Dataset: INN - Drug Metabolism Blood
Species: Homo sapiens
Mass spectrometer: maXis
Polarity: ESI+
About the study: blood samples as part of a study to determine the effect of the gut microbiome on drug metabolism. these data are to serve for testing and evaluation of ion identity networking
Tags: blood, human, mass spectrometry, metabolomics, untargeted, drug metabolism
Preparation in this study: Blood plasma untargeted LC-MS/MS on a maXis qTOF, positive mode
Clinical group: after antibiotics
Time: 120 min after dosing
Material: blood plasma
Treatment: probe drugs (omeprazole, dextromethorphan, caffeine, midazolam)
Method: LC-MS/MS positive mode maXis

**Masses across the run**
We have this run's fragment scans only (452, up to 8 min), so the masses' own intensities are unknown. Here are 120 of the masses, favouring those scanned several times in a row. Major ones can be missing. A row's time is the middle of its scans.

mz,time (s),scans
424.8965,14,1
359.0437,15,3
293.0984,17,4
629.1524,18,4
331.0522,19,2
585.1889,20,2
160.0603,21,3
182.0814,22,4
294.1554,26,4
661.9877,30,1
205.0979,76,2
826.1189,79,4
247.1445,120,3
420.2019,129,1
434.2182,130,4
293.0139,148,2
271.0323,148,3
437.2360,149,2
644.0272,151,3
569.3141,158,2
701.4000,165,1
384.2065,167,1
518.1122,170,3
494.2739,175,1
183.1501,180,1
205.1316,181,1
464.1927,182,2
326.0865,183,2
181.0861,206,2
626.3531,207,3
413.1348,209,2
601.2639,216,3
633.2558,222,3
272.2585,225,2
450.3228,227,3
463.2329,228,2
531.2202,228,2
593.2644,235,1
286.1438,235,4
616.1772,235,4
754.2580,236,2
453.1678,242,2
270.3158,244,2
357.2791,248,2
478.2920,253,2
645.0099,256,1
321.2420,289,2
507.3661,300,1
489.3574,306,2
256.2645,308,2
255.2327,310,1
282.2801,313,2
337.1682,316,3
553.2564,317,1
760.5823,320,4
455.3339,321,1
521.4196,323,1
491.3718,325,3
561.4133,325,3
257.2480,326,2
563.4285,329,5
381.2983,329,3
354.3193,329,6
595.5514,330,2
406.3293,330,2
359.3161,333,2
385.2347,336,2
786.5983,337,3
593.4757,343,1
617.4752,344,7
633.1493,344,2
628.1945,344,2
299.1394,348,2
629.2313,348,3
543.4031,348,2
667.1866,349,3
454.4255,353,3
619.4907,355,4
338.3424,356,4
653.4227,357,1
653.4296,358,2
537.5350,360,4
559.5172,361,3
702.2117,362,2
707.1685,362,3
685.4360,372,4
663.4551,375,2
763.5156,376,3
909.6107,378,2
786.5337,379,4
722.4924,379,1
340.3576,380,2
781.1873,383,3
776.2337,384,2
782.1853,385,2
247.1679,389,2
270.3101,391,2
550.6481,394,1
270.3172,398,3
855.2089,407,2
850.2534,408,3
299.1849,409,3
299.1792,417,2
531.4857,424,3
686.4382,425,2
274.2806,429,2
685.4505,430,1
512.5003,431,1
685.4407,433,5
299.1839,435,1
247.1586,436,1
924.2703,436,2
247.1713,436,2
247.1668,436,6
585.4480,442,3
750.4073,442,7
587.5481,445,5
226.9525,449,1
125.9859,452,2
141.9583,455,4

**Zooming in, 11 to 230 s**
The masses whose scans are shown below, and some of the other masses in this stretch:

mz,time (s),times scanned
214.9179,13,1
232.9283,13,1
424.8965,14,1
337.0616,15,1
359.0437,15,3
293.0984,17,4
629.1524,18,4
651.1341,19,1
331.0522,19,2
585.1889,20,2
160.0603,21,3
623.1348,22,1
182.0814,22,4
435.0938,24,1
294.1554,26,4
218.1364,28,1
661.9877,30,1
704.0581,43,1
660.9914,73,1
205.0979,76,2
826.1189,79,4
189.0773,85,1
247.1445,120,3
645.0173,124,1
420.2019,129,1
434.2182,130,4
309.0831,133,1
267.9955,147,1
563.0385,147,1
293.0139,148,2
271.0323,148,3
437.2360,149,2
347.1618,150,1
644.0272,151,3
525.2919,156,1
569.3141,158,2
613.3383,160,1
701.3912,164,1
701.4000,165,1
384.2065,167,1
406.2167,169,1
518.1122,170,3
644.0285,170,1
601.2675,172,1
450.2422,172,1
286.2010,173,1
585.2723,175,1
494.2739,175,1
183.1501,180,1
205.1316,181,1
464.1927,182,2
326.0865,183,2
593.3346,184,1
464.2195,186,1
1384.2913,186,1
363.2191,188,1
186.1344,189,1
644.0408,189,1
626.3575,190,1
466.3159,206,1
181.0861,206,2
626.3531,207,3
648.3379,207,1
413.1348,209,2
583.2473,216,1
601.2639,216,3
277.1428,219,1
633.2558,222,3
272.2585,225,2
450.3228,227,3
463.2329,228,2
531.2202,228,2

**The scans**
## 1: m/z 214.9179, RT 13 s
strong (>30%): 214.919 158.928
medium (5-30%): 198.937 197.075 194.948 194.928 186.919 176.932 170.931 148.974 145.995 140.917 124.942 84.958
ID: Likely inorganic or metal-containing ion. A better scan would help confirm this.

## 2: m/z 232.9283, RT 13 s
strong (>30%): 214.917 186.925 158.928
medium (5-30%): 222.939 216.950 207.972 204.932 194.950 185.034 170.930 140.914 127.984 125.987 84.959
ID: Likely inorganic or metal-containing ion.

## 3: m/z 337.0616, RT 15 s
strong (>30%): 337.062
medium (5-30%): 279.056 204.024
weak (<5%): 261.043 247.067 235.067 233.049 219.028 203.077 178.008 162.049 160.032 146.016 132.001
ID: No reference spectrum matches. Ranked ion formulas (unconfirmed): C13H13N4O5S+, score 0.10.

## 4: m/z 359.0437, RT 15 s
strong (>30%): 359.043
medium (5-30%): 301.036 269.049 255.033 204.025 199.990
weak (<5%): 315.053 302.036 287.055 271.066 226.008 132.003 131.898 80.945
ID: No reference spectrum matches. Ranked ion formulas (unconfirmed): C15H11N4O5S+, score 0.13. Precursor loses CO2 to 315.053.

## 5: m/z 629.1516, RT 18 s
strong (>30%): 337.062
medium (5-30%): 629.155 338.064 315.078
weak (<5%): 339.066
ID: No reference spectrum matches. Ranked ion formulas (unconfirmed): C30H29O15+, score 0.33.

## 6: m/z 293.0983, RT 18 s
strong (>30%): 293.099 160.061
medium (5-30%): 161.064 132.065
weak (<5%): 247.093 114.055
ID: Level 2: EDTA | C10H16N2O8 | [M+H]+ | C(CN(CC(=O)O)CC(=O)O)N(CC(=O)O)CC(=O)O.
Assigned peaks: 114.055 = C5H8NO2+; 132.065 = C5H10NO3+; 160.061 = C6H10NO4+ (piece *CCN(CC(=O)O)CC(=O)O); 247.093 = C9H15N2O6+ (CH2O2 lost); 293.099 = precursor

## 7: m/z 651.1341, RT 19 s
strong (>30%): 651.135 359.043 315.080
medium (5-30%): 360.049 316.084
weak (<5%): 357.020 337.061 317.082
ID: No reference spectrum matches. Ranked ion formulas (unconfirmed): C30H28NaO15+, score 0.25.

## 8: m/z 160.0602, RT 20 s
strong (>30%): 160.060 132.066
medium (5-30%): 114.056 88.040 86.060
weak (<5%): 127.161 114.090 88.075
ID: Ion formula C6H10NO4+; adduct and structure open. A better scan would help confirm this.
Assigned peaks: 86.060 = C4H8NO+ (C2H2O3 lost); 88.040 = C3H6NO2+ (C3H4O2 lost); 114.056 = C5H8NO2+ (CH2O2 lost); 132.066 = C5H10NO3+ (CO lost); 160.060 = precursor

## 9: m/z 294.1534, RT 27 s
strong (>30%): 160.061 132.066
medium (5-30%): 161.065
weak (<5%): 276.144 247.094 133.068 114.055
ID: Ion C12H24NO7+, likely [M+H]+ of C12H23NO7; structure open. Class: Carboxylic acids and derivatives.
Assigned peaks: 132.066 = C5H10NO3+; 160.061 = C6H10NO4+

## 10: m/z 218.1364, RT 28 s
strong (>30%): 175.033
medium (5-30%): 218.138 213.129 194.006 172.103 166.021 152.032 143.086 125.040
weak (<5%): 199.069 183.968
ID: Tentative composition C10H20NO4+. A better scan would help confirm this. Some main peaks are unassigned, so the spectrum may be mixed.

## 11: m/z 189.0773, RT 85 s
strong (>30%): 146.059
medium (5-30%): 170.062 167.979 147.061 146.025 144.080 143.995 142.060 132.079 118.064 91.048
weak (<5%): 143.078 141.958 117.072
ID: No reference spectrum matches. Ranked ion formulas (unconfirmed): C8H13O5+, score 0.11; C9H9N4O+, score 0.10.

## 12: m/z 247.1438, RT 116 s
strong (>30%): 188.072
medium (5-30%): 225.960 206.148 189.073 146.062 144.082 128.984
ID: Ion formula C14H19N2O2+; adduct and structure open. A better scan would help confirm this.
Assigned peaks: 144.082 = C10H10N+; 188.072 = C11H10NO2+ (C3H9N lost)

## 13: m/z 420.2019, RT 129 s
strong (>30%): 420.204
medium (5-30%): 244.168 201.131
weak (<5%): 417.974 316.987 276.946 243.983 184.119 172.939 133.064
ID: [M+H]+ of C22H29NO7; a weak lead is O=C(O)C1OC(Oc2ccc3c(c2)C24CCCCC2C(C3)NCC4)C(O)C(O)C1O or something close to it.
Assigned peaks: 133.064 = C9H9O+; 244.168 = C16H22NO+; 420.204 = precursor

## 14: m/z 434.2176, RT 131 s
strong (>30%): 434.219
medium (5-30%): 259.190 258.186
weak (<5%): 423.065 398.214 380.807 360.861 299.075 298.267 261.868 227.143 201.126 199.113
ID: [M+H]+ of C23H31NO7; a weak lead is dextrorphan O-glucuronide, CN1CCC23CCCCC2C1Cc1ccc(OC2OC(C(=O)O)C(O)C(O)C2O)cc13 or something close to it.
Assigned peaks: 199.113 = C14H15O+; 201.126 = C14H17O+; 258.186 = C17H24NO+; 434.219 = precursor

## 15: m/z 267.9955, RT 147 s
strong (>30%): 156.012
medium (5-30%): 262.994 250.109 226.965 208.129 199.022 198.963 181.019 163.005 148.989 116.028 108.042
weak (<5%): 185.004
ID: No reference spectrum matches. Ranked ion formulas (unconfirmed): C10H7ClN3O2S+, score 0.33.

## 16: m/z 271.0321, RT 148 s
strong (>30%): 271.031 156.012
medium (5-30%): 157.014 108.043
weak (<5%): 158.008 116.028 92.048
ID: C9H10N4O2S2, seen as [M+H]+. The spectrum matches sulfamethizole, c1(N)ccc(S(=O)(=O)Nc2nnc(C)s2)cc1 (MSI level 2).
Assigned peaks: 92.048 = C6H6N+ (piece *c1ccc(N)cc1); 108.043 = C6H6NO+; 116.028 = C3H6N3S+; 156.012 = C6H6NO2S+ (piece *S(=O)(=O)c1ccc(N)cc1); 158.008 = C6H8NS2+; 271.031 = precursor

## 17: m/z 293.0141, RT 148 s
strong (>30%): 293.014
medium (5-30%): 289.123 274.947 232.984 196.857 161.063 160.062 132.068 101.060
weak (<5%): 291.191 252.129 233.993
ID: Appears at about the same time as scan 16, and together they fit one molecule, C9H10N4O2S2, as [M+H]+ there and [M+Na]+ here. The ion is then C9H10N4NaO2S2+.

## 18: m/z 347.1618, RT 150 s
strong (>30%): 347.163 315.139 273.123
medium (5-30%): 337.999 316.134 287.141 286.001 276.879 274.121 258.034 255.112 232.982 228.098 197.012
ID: Ion formula C18H23N2O5+; adduct and structure open. A better scan would help confirm this.

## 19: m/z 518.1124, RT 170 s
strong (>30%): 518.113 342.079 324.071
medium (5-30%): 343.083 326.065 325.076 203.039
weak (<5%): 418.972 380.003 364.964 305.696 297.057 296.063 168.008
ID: [M+H]+ of C24H21ClFN3O7; a weak lead is 1-hydroxymidazolam beta-glucuronide, O=C(O)C1OC(OCc2ncc3n2-c2ccc(Cl)cc2C(c2ccccc2F)=NC3)C(O)C(O)C1O or something close to it.

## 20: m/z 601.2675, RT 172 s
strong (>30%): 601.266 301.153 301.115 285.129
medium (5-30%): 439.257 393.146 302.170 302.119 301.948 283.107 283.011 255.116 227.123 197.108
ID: Tentative composition C33H37N4O7+. A better scan would help confirm this.
Assigned peaks: 197.108 = C13H13N2+; 227.123 = C7H19N2O6+; 285.129 = C21H17O+; 302.170 = C13H24N3O5+; 601.266 = precursor

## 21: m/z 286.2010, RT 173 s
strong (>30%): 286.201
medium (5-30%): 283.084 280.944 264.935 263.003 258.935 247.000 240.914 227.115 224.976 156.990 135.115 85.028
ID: Ion formula C15H28NO4+; adduct and structure open. A better scan would help confirm this.

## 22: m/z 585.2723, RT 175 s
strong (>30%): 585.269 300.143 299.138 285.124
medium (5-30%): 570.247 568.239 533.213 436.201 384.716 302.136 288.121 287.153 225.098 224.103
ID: Tentative composition C33H37N4O6+. Class: Tetrapyrroles and derivatives. A better scan would help confirm this.
Assigned peaks: 224.103 = C10H14N3O3+; 225.098 = C9H13N4O3+; 285.124 = C16H17N2O3+; 300.143 = C14H22NO6+; 436.201 = C28H26N3O2+; 533.213 = C32H29N4O4+; 568.239 = C33H34N3O6+ (NH3 lost); 585.269 = precursor

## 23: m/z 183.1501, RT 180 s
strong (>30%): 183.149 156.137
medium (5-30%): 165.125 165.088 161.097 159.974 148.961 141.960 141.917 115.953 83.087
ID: Ion C10H19N2O+, likely [M+H]+ of C10H18N2O; structure open. A better scan would help confirm this.
Assigned peaks: 83.087 = C6H11+; 156.137 = C9H18NO+ (HCN lost); 183.149 = precursor

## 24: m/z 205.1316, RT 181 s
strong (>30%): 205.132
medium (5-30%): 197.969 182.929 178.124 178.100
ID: Appears at about the same time as scan 23, and together they fit one molecule, C10H18N2O, as [M+H]+ there and [M+Na]+ here. The ion is then C10H18N2NaO+.

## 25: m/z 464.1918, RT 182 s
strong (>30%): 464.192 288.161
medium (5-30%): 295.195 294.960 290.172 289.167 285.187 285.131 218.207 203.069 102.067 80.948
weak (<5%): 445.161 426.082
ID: Ion C23H30NO9+, likely [M+H]+ of C23H29NO9; structure open.
Structure candidates for C23H29NO9 [M+H]+, most likely first: COc1cc(C=CC=CC(=O)N2CCCCC2)ccc1OC1OC(C(=O)O)C(O)C(O)C1O (in silico) (0.20); something else (0.80)
Assigned peaks: 203.069 = C12H11O3+; 285.131 = C14H21O6+; 285.187 = C19H25O2+; 288.161 = C17H22NO3+; 464.192 = precursor

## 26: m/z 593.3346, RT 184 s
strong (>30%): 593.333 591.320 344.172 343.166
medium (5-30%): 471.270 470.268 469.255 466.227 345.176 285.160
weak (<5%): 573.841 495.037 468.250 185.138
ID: Tentative composition C33H45N4O6+.
Structure candidates for C33H44N4O6 [M+H]+, most likely first: Urobilinogen, CCC1=C(C)C(Cc2[nH]c(Cc3[nH]c(CC4NC(=O)C(C)=C4CC)c(C)c3CCC(=O)O)c(CCC(=O)O)c2C)NC1=O (0.46); something else (0.54)
Assigned peaks: 185.138 = C8H17N4O+; 285.160 = C17H21N2O2+; 466.227 = C27H32NO6+; 469.255 = C28H37O6+; 593.333 = precursor

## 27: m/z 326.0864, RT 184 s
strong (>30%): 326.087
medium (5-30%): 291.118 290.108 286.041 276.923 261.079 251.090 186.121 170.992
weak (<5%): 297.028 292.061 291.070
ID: Tentatively Midazolam, Cc1ncc2n1-c1ccc(Cl)cc1C(c1ccccc1F)=NC2 (C18H13ClFN3, [M+H]+).

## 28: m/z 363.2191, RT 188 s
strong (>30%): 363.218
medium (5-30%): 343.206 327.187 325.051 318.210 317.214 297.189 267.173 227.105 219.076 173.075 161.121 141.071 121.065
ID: Ion formula C21H31O5+; adduct and structure open. A better scan would help confirm this.

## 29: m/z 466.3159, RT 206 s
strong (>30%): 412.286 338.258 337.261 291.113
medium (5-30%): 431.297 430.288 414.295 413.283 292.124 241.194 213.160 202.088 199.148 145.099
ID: [M+H]+ of C26H43NO6; a weak lead is glycocholic acid, CC(CCC(=O)NCC(=O)O)C1CCC2C3C(O)CC4CC(O)CCC4(C)C3CC(O)C12C or something close to it.

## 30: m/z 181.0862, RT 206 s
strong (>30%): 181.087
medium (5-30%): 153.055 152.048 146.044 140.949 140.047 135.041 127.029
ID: Ion formula C10H13O3+; adduct and structure open. A better scan would help confirm this.

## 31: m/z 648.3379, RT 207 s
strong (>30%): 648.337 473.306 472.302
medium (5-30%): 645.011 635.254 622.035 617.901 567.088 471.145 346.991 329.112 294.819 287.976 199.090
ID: Tentative composition C32H51NNaO11+. A better scan would help confirm this.
Structure candidates for C32H51NO11 [M+Na]+, most likely first: CC(CCC(=O)NCC(=O)O)C1CCC2C3CCC4CC(OC5OC(C(=O)O)C(O)C(O)C5O)CCC4(C)C3CC(O)C12C (in silico) (0.06); Glycochenodeoxycholic acid 3-glucuronide, CC(CCC(=O)NCC(=O)O)C1CCC2C3C(O)CC4CC(OC5OC(C(=O)O)C(O)C(O)C5O)CCC4(C)C3CCC12C (0.04); something else (0.90)
Assigned peaks: 472.302 = C26H43NNaO5+; 648.337 = precursor

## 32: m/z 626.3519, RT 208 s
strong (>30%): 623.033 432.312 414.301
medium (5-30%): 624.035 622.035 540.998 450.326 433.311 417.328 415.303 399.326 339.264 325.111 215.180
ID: Ion C32H52NO11+, likely [M+H]+ of C32H51NO11; structure open.
Structure candidates for C32H51NO11 [M+H]+, most likely first: Glycochenodeoxycholic acid 3-glucuronide, CC(CCC(=O)NCC(=O)O)C1CCC2C3C(O)CC4CC(OC5OC(C(=O)O)C(O)C(O)C5O)CCC4(C)C3CCC12C (0.24); CC(CCC(=O)NCC(=O)O)C1CCC2C3CCC4CC(OC5OC(C(=O)O)C(O)C(O)C5O)CCC4(C)C3CC(O)C12C (in silico) (0.05); something else (0.71)
Assigned peaks: 215.180 = C16H23+; 325.111 = C12H21O10+; 399.326 = C27H43O2+; 414.301 = C26H40NO3+; 432.312 = C26H42NO4+; 450.326 = C26H44NO5+

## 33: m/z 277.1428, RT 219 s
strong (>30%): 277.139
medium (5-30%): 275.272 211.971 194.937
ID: Tentative composition C14H22NaO4+. Another ion of the same compound would help confirm this.

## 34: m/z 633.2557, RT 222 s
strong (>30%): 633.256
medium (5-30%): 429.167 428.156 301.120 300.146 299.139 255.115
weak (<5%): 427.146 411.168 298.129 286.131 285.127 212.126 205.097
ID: Tentative composition C33H37N4O9+. This spectrum alone may not be enough to confirm it.
Assigned peaks: 205.097 = C11H13N2O2+; 298.129 = C14H20NO6+; 299.139 = C17H19N2O3+; 300.146 = C14H22NO6+; 633.256 = precursor

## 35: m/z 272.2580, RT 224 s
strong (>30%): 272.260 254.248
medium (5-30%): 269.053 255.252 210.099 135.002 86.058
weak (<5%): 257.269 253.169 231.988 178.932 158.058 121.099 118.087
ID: Ion formula C16H34NO2+; adduct and structure open. A better scan would help confirm this.
Structure candidates for C16H33NO2 [M+H]+, most likely first: 3-dehydrohexadecasphinganine, CCCCCCCCCCCCCC(=O)C(N)CO (0.14); something else (0.86)
Assigned peaks: 86.058 = C4H8NO+; 254.248 = C16H32NO+ (H2O lost); 272.260 = precursor

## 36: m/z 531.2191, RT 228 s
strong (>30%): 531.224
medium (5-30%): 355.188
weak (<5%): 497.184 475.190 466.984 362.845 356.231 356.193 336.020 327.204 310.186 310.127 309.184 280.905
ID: Tentative composition C26H36NaO10+.
Assigned peaks: 327.204 = C14H31O8+; 355.188 = C20H28NaO4+; 475.190 = C23H32NaO9+ (C3H4O lost); 531.224 = precursor

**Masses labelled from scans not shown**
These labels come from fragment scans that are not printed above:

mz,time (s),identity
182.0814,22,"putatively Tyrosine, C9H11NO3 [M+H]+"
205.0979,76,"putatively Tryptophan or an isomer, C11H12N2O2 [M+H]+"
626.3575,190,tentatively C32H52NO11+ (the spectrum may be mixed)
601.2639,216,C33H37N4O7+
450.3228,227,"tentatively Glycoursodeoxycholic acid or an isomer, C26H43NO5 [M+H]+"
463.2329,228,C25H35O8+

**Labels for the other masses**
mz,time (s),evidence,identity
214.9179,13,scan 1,probably an inorganic or metal-containing ion
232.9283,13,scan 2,probably an inorganic or metal-containing ion
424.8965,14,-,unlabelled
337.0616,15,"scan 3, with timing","probably [M+2Na-H]+ of the molecule that gives 293.0984 (putatively EDTA), usually a lab contaminant"
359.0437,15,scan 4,unlabelled
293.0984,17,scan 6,"putatively EDTA, C10H16N2O8 [M+H]+, usually a lab contaminant"
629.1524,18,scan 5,unlabelled
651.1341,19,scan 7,unlabelled
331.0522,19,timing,"probably [M+K]+ of the molecule that gives 293.0984 (putatively EDTA), usually a lab contaminant"
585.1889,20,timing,"probably [2M+H]+ of the molecule that gives 293.0984 (putatively EDTA), usually a lab contaminant"
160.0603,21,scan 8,probably C6H10NO4+
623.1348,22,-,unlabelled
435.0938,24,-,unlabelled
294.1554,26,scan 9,probably C12H23NO7 [M+H]+
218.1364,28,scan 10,tentatively C10H20NO4+ (the spectrum may be mixed)
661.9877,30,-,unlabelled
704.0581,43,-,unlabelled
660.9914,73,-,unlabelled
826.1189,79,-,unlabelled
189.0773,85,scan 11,unlabelled
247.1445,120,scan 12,probably C14H19N2O2+
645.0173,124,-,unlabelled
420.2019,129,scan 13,"tentatively O=C(O)C1OC(Oc2ccc3c(c2)C24CCCCC2C(C3)NCC4)C(O)C(O)C1O or an isomer, C22H29NO7 [M+H]+"
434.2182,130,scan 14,"tentatively dextrorphan O-glucuronide or an isomer, C23H31NO7 [M+H]+"
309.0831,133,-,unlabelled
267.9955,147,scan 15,unlabelled
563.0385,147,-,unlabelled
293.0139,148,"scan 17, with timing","probably [M+Na]+ of the molecule that gives 271.0323 (putatively sulfamethizole), often an added standard"
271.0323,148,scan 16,"putatively sulfamethizole, C9H10N4O2S2 [M+H]+, often an added standard"
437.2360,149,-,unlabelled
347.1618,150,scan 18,probably C18H23N2O5+
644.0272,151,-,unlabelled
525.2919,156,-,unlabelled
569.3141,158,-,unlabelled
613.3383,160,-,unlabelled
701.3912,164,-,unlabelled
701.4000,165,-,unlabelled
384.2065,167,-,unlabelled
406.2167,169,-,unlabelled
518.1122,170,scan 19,"tentatively 1-hydroxymidazolam beta-glucuronide or an isomer, C24H21ClFN3O7 [M+H]+"
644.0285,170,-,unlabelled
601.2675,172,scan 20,tentatively C33H37N4O7+
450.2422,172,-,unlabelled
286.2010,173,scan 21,probably C15H28NO4+
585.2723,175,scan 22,tentatively C33H37N4O6+
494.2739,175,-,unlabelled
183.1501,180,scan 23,probably C10H18N2O [M+H]+
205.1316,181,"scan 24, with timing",probably [M+Na]+ of the molecule that gives 183.1501 (C10H18N2O)
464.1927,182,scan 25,probably C23H29NO9 [M+H]+
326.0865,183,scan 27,"tentatively Midazolam, C18H13ClFN3 [M+H]+"
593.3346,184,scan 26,tentatively C33H45N4O6+
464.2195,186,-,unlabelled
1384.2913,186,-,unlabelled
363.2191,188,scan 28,probably C21H31O5+
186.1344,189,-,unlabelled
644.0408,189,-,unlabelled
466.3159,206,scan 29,"tentatively glycocholic acid or an isomer, C26H43NO6 [M+H]+"
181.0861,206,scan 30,probably C10H13O3+
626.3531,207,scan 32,probably C32H51NO11 [M+H]+
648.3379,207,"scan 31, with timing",probably [M+Na]+ of the molecule that gives 626.3531 (C32H51NO11)
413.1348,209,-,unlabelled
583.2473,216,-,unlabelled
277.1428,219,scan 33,tentatively C14H22NaO4+
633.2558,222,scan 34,tentatively C33H37N4O9+
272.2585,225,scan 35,probably C16H34NO2+
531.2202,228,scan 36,tentatively C26H36NaO10+

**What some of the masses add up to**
- At 17 s, 4 masses probably come from one molecule, putatively EDTA (C10H16N2O8), usually a lab contaminant: 293.0984 [M+H]+, 331.0522 [M+K]+, 337.0616 [M+2Na-H]+ and 585.1889 [2M+H]+.
- At 148 s, 2 masses probably come from one molecule, putatively sulfamethizole (C9H10N4O2S2), often an added standard: 271.0323 [M+H]+ and 293.0139 [M+Na]+.
- At 180 s, 2 masses probably come from one molecule, C10H18N2O: 183.1501 [M+H]+ and 205.1316 [M+Na]+.
- At 207 s, 2 masses probably come from one molecule, C32H51NO11: 626.3531 [M+H]+ and 648.3379 [M+Na]+.